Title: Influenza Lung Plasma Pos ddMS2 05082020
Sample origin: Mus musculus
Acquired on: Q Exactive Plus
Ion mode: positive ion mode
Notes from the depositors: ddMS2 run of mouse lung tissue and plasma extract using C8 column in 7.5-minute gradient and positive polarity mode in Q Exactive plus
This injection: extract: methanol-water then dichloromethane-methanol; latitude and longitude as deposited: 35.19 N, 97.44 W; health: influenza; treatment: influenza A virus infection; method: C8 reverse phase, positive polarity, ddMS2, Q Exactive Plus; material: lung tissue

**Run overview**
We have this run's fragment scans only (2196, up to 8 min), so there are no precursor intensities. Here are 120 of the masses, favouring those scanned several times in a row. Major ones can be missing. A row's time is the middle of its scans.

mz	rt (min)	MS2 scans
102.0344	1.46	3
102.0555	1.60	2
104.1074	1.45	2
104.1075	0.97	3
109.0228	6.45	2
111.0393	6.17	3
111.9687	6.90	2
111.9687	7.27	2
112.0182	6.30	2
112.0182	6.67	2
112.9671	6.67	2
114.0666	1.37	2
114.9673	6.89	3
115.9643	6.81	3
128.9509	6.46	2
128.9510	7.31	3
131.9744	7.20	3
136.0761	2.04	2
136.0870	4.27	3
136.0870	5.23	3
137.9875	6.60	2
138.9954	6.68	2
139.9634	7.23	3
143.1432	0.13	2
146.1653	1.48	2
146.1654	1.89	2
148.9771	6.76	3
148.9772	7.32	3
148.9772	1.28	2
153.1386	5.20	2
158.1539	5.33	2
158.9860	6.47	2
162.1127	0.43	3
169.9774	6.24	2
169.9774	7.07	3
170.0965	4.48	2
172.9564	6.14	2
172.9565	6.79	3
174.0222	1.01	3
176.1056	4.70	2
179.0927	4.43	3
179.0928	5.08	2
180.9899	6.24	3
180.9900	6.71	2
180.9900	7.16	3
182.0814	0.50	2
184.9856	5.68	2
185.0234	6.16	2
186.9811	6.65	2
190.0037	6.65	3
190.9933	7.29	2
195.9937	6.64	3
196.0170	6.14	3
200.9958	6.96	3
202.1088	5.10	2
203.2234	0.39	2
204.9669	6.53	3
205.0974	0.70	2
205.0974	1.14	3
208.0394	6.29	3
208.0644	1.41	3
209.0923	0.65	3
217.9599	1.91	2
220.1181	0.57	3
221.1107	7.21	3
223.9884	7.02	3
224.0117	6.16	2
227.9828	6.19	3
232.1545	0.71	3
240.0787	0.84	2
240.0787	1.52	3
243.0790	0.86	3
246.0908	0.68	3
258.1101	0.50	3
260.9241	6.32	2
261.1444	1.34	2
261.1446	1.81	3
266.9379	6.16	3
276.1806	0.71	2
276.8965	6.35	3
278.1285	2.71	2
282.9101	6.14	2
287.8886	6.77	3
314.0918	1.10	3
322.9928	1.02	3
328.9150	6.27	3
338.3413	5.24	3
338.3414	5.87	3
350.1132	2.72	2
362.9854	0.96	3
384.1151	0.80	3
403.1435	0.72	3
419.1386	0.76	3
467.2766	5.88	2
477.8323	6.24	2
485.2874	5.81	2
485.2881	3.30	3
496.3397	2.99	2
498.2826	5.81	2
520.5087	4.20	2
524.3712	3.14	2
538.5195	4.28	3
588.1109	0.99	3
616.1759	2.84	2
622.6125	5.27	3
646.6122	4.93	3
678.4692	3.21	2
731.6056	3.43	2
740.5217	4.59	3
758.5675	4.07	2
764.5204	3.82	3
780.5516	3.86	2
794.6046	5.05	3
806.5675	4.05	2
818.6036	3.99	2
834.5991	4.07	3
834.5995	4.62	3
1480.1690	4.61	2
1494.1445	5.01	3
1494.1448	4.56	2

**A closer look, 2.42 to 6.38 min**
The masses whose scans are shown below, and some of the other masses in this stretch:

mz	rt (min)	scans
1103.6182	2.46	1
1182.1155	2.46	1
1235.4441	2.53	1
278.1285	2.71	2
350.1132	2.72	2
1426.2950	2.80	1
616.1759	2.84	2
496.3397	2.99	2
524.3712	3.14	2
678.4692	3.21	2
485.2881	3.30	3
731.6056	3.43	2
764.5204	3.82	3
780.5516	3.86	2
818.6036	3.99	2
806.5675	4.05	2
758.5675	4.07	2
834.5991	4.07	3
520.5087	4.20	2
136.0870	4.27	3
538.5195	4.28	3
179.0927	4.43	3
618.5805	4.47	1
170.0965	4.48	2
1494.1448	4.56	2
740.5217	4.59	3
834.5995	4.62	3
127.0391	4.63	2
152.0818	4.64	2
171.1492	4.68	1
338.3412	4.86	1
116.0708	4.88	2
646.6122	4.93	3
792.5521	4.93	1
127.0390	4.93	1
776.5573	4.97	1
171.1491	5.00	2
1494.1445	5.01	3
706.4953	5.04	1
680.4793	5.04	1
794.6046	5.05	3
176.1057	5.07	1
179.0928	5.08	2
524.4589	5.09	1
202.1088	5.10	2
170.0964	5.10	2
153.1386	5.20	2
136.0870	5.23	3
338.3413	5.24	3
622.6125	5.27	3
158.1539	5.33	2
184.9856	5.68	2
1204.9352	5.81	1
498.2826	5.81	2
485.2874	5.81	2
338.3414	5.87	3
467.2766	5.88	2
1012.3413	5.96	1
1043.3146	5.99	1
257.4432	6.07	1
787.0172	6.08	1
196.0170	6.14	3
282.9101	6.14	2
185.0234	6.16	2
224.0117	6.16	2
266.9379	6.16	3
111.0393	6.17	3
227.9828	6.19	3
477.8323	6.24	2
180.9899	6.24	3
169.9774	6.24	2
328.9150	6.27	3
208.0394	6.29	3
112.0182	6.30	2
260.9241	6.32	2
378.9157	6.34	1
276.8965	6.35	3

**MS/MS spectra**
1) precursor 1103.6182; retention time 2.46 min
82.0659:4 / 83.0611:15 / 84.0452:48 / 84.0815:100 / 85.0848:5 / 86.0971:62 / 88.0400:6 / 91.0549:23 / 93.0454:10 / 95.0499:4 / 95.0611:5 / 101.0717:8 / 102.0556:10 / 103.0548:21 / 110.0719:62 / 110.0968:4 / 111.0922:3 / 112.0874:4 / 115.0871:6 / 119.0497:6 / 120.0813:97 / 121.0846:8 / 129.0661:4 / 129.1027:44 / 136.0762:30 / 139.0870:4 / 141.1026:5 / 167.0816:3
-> Fragments with one fitting formula: 120.0813 C8H10N+, 115.0871 C5H11N2O+, 110.0719 C5H8N3+, 103.0548 C8H7+, 102.0556 C4H8NO2+, 101.0717 C4H9N2O+, 95.0611 C5H7N2+, 93.0454 C5H5N2+, 91.0549 C7H7+, 88.0400 C3H6NO2+, 86.0971 C5H12N+, 84.0815 C5H10N+, 84.0452 C4H6NO+, 83.0611 C4H7N2+. Possible markers: 120.0813 (phenylalanine immonium), 110.0719 (histidine immonium), 91.0549 (benzyl or tropylium). No formula scored well. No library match.

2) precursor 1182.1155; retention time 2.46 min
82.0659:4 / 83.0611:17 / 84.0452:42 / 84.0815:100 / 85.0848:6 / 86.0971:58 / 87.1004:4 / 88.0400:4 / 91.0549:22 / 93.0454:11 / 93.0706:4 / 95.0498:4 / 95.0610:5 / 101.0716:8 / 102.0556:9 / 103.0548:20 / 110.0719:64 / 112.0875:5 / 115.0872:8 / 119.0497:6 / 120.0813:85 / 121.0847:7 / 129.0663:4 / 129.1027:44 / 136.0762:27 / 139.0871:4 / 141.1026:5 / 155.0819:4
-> Fragments with one fitting formula: 120.0813 C8H10N+, 115.0872 C5H11N2O+, 110.0719 C5H8N3+, 103.0548 C8H7+, 102.0556 C4H8NO2+, 101.0716 C4H9N2O+, 95.0610 C5H7N2+, 93.0454 C5H5N2+, 91.0549 C7H7+, 86.0971 C5H12N+, 84.0815 C5H10N+, 84.0452 C4H6NO+, 83.0611 C4H7N2+. Possible markers: 120.0813 (phenylalanine immonium), 110.0719 (histidine immonium), 91.0549 (benzyl or tropylium). No formula scored well. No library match.

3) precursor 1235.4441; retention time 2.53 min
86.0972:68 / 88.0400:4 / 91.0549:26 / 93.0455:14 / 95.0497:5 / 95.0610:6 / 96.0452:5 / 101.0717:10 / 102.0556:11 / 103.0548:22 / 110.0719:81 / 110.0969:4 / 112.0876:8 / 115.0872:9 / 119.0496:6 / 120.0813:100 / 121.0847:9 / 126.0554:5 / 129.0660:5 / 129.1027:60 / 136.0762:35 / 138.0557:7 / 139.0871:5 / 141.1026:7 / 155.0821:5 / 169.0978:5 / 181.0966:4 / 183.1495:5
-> Fragments with one fitting formula: 138.0557 C7H8NO2+, 120.0813 C8H10N+, 115.0872 C5H11N2O+, 112.0876 C5H10N3+, 110.0719 C5H8N3+, 103.0548 C8H7+, 102.0556 C4H8NO2+, 101.0717 C4H9N2O+, 95.0610 C5H7N2+, 93.0455 C5H5N2+, 91.0549 C7H7+, 86.0972 C5H12N+. Possible markers: 120.0813 (phenylalanine immonium), 110.0719 (histidine immonium), 91.0549 (benzyl or tropylium). No formula scored well. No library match.

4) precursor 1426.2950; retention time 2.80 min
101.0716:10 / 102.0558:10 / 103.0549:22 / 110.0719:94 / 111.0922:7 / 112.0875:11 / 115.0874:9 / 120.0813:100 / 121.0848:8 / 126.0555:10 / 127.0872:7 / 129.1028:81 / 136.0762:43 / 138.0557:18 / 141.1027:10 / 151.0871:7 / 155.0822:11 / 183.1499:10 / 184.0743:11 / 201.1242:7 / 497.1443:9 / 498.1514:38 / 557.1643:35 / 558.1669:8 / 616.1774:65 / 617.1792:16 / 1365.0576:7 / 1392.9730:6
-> Fragments with one fitting formula: 138.0557 C7H8NO2+, 127.0872 C6H11N2O+, 126.0555 C6H8NO2+, 120.0813 C8H10N+, 115.0874 C5H11N2O+, 112.0875 C5H10N3+, 111.0922 C6H11N2+, 110.0719 C5H8N3+, 103.0549 C8H7+, 102.0558 C4H8NO2+, 101.0716 C4H9N2O+. Possible markers: 120.0813 (phenylalanine immonium), 110.0719 (histidine immonium). No formula scored well. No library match.

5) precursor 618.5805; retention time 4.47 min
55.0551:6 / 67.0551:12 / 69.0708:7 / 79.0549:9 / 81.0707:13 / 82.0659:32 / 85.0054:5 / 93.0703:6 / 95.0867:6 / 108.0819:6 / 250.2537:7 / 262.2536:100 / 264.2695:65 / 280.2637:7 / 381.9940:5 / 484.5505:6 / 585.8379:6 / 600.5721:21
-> Likely formula C40H75NO3 ([M+H]+, ion C40H76NO3+).
Fragment ions:
- 55.0551 C4H7+
- 67.0551 C5H7+
- 69.0708 C5H9+
- 79.0549 C6H7+
- 81.0707 C6H9+
- 82.0659 C5H8N+
- 93.0703 C7H9+
- 95.0867 C7H11+
- 108.0819 C7H10N+
- 250.2537 C17H32N+
- 262.2536 C18H32N+
- 264.2695 C18H34N+
- 600.5721 C40H74NO2+

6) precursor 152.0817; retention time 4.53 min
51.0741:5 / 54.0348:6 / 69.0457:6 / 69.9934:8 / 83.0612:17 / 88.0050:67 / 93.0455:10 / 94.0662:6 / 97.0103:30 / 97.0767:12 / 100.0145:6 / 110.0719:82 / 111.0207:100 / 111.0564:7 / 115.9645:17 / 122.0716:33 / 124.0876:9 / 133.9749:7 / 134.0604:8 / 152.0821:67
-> Ion formula C7H10N3O+; adduct and structure open. A better scan would help confirm this.

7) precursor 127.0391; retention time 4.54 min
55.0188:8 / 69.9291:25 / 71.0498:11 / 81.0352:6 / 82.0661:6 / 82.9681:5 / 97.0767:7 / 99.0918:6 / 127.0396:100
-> Tentative composition C6H7O3+.

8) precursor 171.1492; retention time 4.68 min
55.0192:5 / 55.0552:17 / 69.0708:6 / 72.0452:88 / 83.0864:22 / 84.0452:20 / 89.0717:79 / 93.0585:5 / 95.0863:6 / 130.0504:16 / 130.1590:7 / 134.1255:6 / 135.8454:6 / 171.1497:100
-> Tentatively 3-Cyclohexyl-1,1-dimethylurea, CN(C)C(=O)NC1CCCCC1 (C9H18N2O, [M+H]+).
Ranked candidates for C9H18N2O [M+H]+:
- 3-Cyclohexyl-1,1-dimethylurea, CN(C)C(=O)NC1CCCCC1 (0.59)
- N,N,4,4,6-pentamethyl-5,6-dihydro-1,3-oxazin-2-amine, CC1CC(C)(C)N=C(N(C)C)O1 (0.10)
- other (0.31)
Fragment ions:
- 55.0552 C4H7+
- 69.0708 C5H9+
- 72.0452 C3H6NO+
- 83.0864 C6H11+
- 84.0452 C4H6NO+
- 89.0717 C3H9N2O+
- 95.0863 C7H11+
- 171.1497 C9H19N2O+ precursor

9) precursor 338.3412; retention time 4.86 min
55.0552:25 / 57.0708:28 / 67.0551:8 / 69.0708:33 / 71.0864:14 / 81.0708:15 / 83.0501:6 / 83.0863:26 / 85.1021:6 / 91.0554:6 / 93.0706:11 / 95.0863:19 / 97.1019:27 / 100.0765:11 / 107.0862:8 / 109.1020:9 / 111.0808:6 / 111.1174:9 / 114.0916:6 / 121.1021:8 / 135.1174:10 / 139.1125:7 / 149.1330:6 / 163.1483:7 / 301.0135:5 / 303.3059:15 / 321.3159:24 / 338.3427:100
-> Likely formula C22H43NO ([M+H]+, ion C22H44NO+). A better scan would help confirm this.
Fragment ions:
- 55.0552 C4H7+
- 57.0708 C4H9+
- 67.0551 C5H7+
- 69.0708 C5H9+
- 71.0864 C5H11+
- 81.0708 C6H9+
- 83.0501 C5H7O+
- 83.0863 C6H11+
- 85.1021 C6H13+
- 91.0554 C7H7+
- 93.0706 C7H9+
- 95.0863 C7H11+
- 97.1019 C7H13+
- 100.0765 C5H10NO+
- 107.0862 C8H11+
- 109.1020 C8H13+
- 111.0808 C7H11O+
- 111.1174 C8H15+
- 114.0916 C6H12NO+
- 121.1021 C9H13+
- 135.1174 C10H15+
- 139.1125 C9H15O+
- 149.1330 C11H17+
- 163.1483 C12H19+
- 303.3059 C22H39+
- 321.3159 C22H41O+
- 338.3427 C22H44NO+ precursor

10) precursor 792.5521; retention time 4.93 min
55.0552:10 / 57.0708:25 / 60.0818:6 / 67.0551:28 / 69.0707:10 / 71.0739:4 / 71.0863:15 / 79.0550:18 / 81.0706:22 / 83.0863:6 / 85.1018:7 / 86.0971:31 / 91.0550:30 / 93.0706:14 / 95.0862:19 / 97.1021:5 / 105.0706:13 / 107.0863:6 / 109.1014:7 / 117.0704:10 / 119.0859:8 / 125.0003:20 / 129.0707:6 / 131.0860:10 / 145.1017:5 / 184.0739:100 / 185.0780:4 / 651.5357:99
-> Tentative composition C45H79NO8P+. Likely class: Glycerophospholipids.
Fragment ions:
- 55.0552 C4H7+
- 57.0708 C4H9+
- 60.0818 C3H10N+
- 67.0551 C5H7+
- 69.0707 C5H9+
- 71.0863 C5H11+
- 79.0550 C6H7+
- 81.0706 C6H9+
- 83.0863 C6H11+
- 85.1018 C6H13+
- 86.0971 C5H12N+
- 91.0550 C7H7+
- 93.0706 C7H9+
- 95.0862 C7H11+
- 97.1021 C7H13+
- 105.0706 C8H9+
- 107.0863 C8H11+
- 109.1014 C8H13+
- 117.0704 C9H9+
- 119.0859 C9H11+
- 125.0003 C2H6O4P+
- 129.0707 C10H9+
- 131.0860 C10H11+
- 145.1017 C11H13+
- 184.0739 C5H15NO4P+

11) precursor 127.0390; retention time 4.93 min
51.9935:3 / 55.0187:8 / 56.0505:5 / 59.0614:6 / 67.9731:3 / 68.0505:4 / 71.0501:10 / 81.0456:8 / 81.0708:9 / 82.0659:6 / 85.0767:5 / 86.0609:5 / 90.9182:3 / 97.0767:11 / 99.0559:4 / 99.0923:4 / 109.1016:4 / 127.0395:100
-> Ion formula C6H7O3+; adduct and structure open. A better scan would help confirm this.

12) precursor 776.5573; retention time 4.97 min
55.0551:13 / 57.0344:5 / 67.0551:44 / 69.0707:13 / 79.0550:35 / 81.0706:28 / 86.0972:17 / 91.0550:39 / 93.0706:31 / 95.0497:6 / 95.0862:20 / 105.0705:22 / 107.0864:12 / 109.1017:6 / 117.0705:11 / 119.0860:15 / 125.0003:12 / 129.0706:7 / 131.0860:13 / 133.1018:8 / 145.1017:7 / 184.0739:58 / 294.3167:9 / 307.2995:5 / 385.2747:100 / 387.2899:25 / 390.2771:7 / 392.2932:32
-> Tentative composition C45H79NO7P+. Likely class: Glycerophospholipids.
Fragment ions:
- 55.0551 C4H7+
- 57.0344 C3H5O+
- 67.0551 C5H7+
- 69.0707 C5H9+
- 79.0550 C6H7+
- 81.0706 C6H9+
- 86.0972 C5H12N+
- 91.0550 C7H7+
- 93.0706 C7H9+
- 95.0497 C6H7O+
- 95.0862 C7H11+
- 105.0705 C8H9+
- 107.0864 C8H11+
- 109.1017 C8H13+
- 117.0705 C9H9+
- 119.0860 C9H11+
- 125.0003 C2H6O4P+
- 129.0706 C10H9+
- 131.0860 C10H11+
- 133.1018 C10H13+
- 145.1017 C11H13+
- 184.0739 C5H15NO4P+
- 294.3167 C20H40N+
- 387.2899 C25H39O3+
- 392.2932 C20H43NO4P+

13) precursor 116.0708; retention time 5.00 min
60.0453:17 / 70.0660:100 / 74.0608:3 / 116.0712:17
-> Likely Proline, O=C(O)C1CCCN1 (C5H9NO2, [M+H]+). Likely class: Carboxylic acids and derivatives.
Ranked candidates for C5H9NO2 [M+H]+:
- Proline, O=C(O)C1CCCN1 (0.85)
- other (0.15)
Fragment ions:
- 60.0453 C2H6NO+
- 70.0660 C4H8N+ pyrrolinium (proline/pyrrolidine immonium)
- 116.0712 C5H10NO2+ precursor

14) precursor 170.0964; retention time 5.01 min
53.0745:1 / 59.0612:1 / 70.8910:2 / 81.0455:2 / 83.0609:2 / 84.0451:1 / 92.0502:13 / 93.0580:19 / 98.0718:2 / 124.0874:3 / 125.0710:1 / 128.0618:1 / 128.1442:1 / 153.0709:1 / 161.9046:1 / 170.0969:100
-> Ion formula C12H12N+; adduct and structure open. A better scan would help confirm this.
Fragment ions:
- 92.0502 C6H6N+
- 93.0580 C6H7N+•
- 153.0709 C12H9+
- 170.0969 C12H12N+ precursor

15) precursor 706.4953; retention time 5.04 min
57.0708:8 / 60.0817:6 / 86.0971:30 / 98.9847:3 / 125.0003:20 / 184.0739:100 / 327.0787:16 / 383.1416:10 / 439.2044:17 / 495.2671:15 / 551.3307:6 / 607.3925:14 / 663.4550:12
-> Fragments with one fitting formula: 86.0971 C5H12N+, 60.0817 C3H10N+, 57.0708 C4H9+. No formula scored well. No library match.

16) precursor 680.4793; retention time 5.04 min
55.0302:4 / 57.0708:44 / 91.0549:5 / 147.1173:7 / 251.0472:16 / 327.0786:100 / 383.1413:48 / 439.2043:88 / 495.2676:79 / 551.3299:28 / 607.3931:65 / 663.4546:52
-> Likely Tris(2,4-di-tert-butylphenyl)phosphate, CC(C)(C)c1ccc(OP(=O)(Oc2ccc(C(C)(C)C)cc2C(C)(C)C)Oc2ccc(C(C)(C)C)cc2C(C)(C)C)c(C(C)(C)C)c1 (C42H63O4P, [M+NH4]+). Likely class: Organic phosphoric acids and derivatives.
Ranked candidates for C42H63O4P [M+NH4]+:
- Tris(2,4-di-tert-butylphenyl)phosphate, CC(C)(C)c1ccc(OP(=O)(Oc2ccc(C(C)(C)C)cc2C(C)(C)C)Oc2ccc(C(C)(C)C)cc2C(C)(C)C)c(C(C)(C)C)c1 (0.71)
- other (0.29)
Fragment ions:
- 57.0708 C4H9+ (piece *C(C)(C)C)
- 91.0549 C7H7+
- 147.1173 C11H15+
- 251.0472 C12H12O4P+
- 327.0786 C18H16O4P+
- 383.1413 C22H24O4P+
- 439.2043 C26H32O4P+
- 495.2676 C30H40O4P+
- 551.3299 C34H48O4P+
- 607.3931 C38H56O4P+
- 663.4546 C42H64O4P+

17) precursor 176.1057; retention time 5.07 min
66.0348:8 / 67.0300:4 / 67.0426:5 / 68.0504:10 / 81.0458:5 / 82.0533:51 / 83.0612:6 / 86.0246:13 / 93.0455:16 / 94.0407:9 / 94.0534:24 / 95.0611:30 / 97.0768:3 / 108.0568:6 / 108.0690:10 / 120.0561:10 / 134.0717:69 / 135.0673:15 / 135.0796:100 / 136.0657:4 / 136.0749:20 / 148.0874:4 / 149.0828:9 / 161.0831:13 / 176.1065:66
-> Fragments with one fitting formula: 161.0831 C8H9N4+, 135.0673 C6H7N4+, 134.0717 C7H8N3+, 120.0561 C6H6N3+, 86.0246 C3H4NO2+, 83.0612 C4H7N2+, 68.0504 C4H6N+, 66.0348 C4H4N+. No formula scored well. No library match.

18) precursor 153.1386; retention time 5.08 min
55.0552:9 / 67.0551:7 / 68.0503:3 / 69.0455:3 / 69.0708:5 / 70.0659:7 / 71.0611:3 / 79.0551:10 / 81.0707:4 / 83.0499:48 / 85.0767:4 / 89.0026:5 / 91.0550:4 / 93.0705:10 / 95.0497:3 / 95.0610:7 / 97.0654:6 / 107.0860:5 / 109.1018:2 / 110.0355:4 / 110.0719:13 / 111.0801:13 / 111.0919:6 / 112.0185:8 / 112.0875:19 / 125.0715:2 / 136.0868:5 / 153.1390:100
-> Tentative composition C9H17N2+. A better scan would help confirm this.

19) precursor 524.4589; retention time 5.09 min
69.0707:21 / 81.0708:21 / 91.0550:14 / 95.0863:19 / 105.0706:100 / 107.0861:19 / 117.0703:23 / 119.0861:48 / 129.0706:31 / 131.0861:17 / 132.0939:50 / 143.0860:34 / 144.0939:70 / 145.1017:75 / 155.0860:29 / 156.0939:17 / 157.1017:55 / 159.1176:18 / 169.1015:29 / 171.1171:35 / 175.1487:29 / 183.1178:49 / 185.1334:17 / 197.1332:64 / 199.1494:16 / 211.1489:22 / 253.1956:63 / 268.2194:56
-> Fragments with one fitting formula: 171.1171 C13H15+, 169.1015 C13H13+, 159.1176 C12H15+, 157.1017 C12H13+, 155.0860 C12H11+, 145.1017 C11H13+, 143.0860 C11H11+, 131.0861 C10H11+, 129.0706 C10H9+, 119.0861 C9H11+, 117.0703 C9H9+, 107.0861 C8H11+, 105.0706 C8H9+, 95.0863 C7H11+, 91.0550 C7H7+, 81.0708 C6H9+, 69.0707 C5H9+. Formula candidates: C32H63NO2P+ 0.13. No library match.

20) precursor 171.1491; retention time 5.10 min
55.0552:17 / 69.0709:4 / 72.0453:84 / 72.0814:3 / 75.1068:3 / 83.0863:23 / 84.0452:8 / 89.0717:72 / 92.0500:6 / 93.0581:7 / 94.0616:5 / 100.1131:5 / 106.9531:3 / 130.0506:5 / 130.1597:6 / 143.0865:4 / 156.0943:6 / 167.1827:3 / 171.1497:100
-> Tentatively 3-Cyclohexyl-1,1-dimethylurea, CN(C)C(=O)NC1CCCCC1 (C9H18N2O, [M+H]+).
Ranked candidates for C9H18N2O [M+H]+:
- 3-Cyclohexyl-1,1-dimethylurea, CN(C)C(=O)NC1CCCCC1 (0.53)
- other (0.47)
Fragment ions:
- 55.0552 C4H7+
- 69.0709 C5H9+
- 72.0453 C3H6NO+
- 83.0863 C6H11+
- 84.0452 C4H6NO+
- 89.0717 C3H9N2O+
- 92.0500 C6H6N+
- 100.1131 C6H14N+
- 171.1497 C9H19N2O+ precursor

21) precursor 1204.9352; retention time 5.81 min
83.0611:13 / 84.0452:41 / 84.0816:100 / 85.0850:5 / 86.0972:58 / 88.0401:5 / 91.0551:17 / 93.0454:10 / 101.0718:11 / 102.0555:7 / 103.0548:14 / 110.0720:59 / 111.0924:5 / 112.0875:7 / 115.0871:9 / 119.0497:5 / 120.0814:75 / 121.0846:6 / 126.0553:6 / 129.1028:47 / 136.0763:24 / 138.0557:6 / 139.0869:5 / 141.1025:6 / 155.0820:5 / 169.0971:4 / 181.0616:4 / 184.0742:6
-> Fragments with one fitting formula: 138.0557 C7H8NO2+, 136.0763 C8H10NO+, 120.0814 C8H10N+, 115.0871 C5H11N2O+, 112.0875 C5H10N3+, 110.0720 C5H8N3+, 103.0548 C8H7+, 102.0555 C4H8NO2+, 101.0718 C4H9N2O+, 93.0454 C5H5N2+, 91.0551 C7H7+, 88.0401 C3H6NO2+, 86.0972 C5H12N+, 84.0816 C5H10N+, 84.0452 C4H6NO+, 83.0611 C4H7N2+. Possible markers: 136.0763 (tyrosine immonium), 120.0814 (phenylalanine immonium), 110.0720 (histidine immonium). No formula scored well. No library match.

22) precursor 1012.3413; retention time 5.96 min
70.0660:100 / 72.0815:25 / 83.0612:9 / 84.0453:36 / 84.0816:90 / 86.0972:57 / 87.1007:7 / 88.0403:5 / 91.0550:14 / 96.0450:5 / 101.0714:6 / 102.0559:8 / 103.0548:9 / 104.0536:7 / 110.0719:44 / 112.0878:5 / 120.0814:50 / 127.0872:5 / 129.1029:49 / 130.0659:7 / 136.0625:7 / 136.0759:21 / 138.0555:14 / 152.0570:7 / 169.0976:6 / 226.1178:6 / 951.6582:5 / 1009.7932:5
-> Fragments with one fitting formula: 136.0625 C5H6N5+, 130.0659 C9H8N+, 129.1029 C6H13N2O+, 127.0872 C6H11N2O+, 120.0814 C8H10N+, 110.0719 C5H8N3+, 103.0548 C8H7+, 102.0559 C4H8NO2+, 101.0714 C4H9N2O+, 96.0450 C5H6NO+, 91.0550 C7H7+, 88.0403 C3H6NO2+, 86.0972 C5H12N+, 84.0816 C5H10N+, 84.0453 C4H6NO+, 83.0612 C4H7N2+, 72.0815 C4H10N+, 70.0660 C4H8N+. Possible markers: 120.0814 (phenylalanine immonium), 110.0719 (histidine immonium), 86.0972 (leucine or isoleucine immonium). No formula scored well. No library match.

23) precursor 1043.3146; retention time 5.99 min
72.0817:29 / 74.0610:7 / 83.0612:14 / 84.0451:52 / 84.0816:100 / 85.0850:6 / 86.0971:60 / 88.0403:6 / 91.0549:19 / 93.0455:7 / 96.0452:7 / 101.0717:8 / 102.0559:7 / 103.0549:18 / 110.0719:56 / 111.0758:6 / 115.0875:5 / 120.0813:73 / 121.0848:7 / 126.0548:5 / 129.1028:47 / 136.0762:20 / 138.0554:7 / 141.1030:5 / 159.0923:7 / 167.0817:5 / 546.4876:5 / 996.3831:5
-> Fragments with one fitting formula: 159.0923 C10H11N2+, 120.0813 C8H10N+, 115.0875 C5H11N2O+, 110.0719 C5H8N3+, 103.0549 C8H7+, 102.0559 C4H8NO2+, 101.0717 C4H9N2O+, 96.0452 C5H6NO+, 93.0455 C5H5N2+, 91.0549 C7H7+, 88.0403 C3H6NO2+, 86.0971 C5H12N+, 84.0816 C5H10N+, 84.0451 C4H6NO+, 83.0612 C4H7N2+, 74.0610 C3H8NO+, 72.0817 C4H10N+. Possible markers: 120.0813 (phenylalanine immonium), 110.0719 (histidine immonium), 91.0549 (benzyl or tropylium). No formula scored well. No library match.

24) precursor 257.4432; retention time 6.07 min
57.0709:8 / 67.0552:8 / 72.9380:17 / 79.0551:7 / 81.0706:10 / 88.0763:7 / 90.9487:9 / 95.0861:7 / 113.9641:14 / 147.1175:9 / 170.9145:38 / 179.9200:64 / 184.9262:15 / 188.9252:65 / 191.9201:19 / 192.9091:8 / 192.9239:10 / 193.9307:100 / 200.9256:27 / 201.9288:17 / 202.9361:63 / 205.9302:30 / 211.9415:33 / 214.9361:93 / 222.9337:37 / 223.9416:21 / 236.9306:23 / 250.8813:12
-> Fragments with one fitting formula: 57.0709 C4H9+. No formula scored well. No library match.

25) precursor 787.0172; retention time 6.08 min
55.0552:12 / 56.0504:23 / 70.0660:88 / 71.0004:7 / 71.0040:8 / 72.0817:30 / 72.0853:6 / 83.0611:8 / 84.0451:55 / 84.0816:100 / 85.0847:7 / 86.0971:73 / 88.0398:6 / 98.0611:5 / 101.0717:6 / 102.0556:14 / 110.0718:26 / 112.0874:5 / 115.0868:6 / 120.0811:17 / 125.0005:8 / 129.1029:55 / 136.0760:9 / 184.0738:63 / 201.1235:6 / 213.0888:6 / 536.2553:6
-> Fragments with one fitting formula: 129.1029 C6H13N2O+, 120.0811 C8H10N+, 115.0868 C5H11N2O+, 112.0874 C5H10N3+, 110.0718 C5H8N3+, 102.0556 C4H8NO2+, 101.0717 C4H9N2O+, 88.0398 C3H6NO2+, 86.0971 C5H12N+, 84.0816 C5H10N+, 84.0451 C4H6NO+, 83.0611 C4H7N2+, 72.0817 C4H10N+, 70.0660 C4H8N+, 56.0504 C3H6N+, 55.0552 C4H7+. Possible markers: 120.0811 (phenylalanine immonium), 110.0718 (histidine immonium), 84.0816 (lysine or pipecolate immonium). No formula scored well. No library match.

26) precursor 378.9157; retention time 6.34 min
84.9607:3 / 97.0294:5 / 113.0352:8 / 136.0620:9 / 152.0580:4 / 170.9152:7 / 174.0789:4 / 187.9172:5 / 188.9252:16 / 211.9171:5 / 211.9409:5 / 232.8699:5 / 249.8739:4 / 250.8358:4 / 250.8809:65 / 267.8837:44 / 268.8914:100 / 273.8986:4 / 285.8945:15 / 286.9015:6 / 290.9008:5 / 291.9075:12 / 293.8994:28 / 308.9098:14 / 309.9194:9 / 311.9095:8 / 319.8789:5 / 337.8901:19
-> Likely inorganic or metal-containing ion.

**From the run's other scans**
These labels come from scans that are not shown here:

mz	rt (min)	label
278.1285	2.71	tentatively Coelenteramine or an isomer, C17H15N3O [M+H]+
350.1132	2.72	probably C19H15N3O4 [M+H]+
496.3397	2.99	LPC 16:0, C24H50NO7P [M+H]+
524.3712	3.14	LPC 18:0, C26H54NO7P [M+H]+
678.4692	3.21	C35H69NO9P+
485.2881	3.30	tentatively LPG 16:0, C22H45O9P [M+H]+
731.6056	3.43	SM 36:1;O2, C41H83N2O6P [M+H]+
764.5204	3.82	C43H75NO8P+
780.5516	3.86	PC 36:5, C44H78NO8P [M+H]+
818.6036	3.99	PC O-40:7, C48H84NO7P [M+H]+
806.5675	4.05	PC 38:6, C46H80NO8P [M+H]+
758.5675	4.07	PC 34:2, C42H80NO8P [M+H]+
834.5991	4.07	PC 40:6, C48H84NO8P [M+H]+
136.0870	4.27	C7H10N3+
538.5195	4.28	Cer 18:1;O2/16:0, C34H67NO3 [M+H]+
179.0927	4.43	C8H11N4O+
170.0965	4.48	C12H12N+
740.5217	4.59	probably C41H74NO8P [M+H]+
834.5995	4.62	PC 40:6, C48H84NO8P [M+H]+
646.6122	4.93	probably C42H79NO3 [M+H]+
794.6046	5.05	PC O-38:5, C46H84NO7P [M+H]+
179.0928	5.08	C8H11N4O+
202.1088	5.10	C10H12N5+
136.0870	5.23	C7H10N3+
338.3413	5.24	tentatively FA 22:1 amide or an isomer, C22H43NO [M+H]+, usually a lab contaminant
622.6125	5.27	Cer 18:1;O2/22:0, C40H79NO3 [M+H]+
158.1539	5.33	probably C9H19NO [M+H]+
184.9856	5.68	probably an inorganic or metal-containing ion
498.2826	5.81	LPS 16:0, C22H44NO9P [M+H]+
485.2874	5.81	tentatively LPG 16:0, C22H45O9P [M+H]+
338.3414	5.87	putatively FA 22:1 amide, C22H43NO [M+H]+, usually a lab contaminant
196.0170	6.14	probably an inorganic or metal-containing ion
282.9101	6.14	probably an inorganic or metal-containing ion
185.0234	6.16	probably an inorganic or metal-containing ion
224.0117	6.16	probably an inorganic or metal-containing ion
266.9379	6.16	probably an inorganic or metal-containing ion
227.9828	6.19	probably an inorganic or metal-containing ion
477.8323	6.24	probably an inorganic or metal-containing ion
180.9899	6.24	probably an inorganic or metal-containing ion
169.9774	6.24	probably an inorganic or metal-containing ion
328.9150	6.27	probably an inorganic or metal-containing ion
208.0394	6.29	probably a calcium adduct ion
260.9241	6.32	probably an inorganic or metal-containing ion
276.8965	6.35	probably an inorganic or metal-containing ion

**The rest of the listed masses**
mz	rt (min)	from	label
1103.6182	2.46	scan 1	no label
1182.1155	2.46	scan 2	no label
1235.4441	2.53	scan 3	no label
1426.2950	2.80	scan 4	no label
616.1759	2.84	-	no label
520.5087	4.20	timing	probably [M+H-H2O]+ of the molecule that gives 538.5195 (Cer 18:1;O2/16:0)
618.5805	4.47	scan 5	probably C40H75NO3 [M+H]+
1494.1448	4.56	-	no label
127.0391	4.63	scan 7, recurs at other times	tentatively C6H7O3+ (perhaps background, or a peak's tail)
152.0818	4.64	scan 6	probably C7H10N3O+
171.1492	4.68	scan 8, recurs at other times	tentatively 3-Cyclohexyl-1,1-dimethylurea, C9H18N2O [M+H]+ (perhaps background, or a peak's tail)
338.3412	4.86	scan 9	probably C22H43NO [M+H]+
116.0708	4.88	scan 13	likely Proline, C5H9NO2 [M+H]+
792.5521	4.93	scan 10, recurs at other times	tentatively C45H79NO8P+ (perhaps background, or a peak's tail)
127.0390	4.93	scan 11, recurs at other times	probably C6H7O3+ (perhaps background, or a peak's tail)
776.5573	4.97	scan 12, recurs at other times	tentatively C45H79NO7P+ (perhaps background, or a peak's tail)
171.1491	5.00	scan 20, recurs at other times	tentatively 3-Cyclohexyl-1,1-dimethylurea, C9H18N2O [M+H]+ (perhaps background, or a peak's tail)
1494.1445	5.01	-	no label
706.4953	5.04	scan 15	no label
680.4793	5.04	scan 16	likely Tris(2,4-di-tert-butylphenyl)phosphate, C42H63O4P [M+NH4]+, usually a lab contaminant
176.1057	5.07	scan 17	no label
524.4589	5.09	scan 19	no label
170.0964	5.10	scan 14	probably C12H12N+
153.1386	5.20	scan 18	tentatively C9H17N2+
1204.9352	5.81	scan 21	no label
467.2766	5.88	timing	probably [M+H-H2O]+ of the molecule that gives 485.2874 (tentatively LPG 16:0)
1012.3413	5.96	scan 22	no label
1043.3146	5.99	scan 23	no label
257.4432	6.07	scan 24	no label
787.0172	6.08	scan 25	no label
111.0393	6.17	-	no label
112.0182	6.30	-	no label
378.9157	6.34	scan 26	probably an inorganic or metal-containing ion

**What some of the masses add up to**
- At 4.28 min, 2 masses probably come from one molecule, Cer 18:1;O2/16:0 (C34H67NO3): 538.5195 [M+H]+ and 520.5087 [M+H-H2O]+.
- At 5.81 min, 2 masses probably come from one molecule, tentatively LPG 16:0 (C22H45O9P): 485.2874 [M+H]+ and 467.2766 [M+H-H2O]+.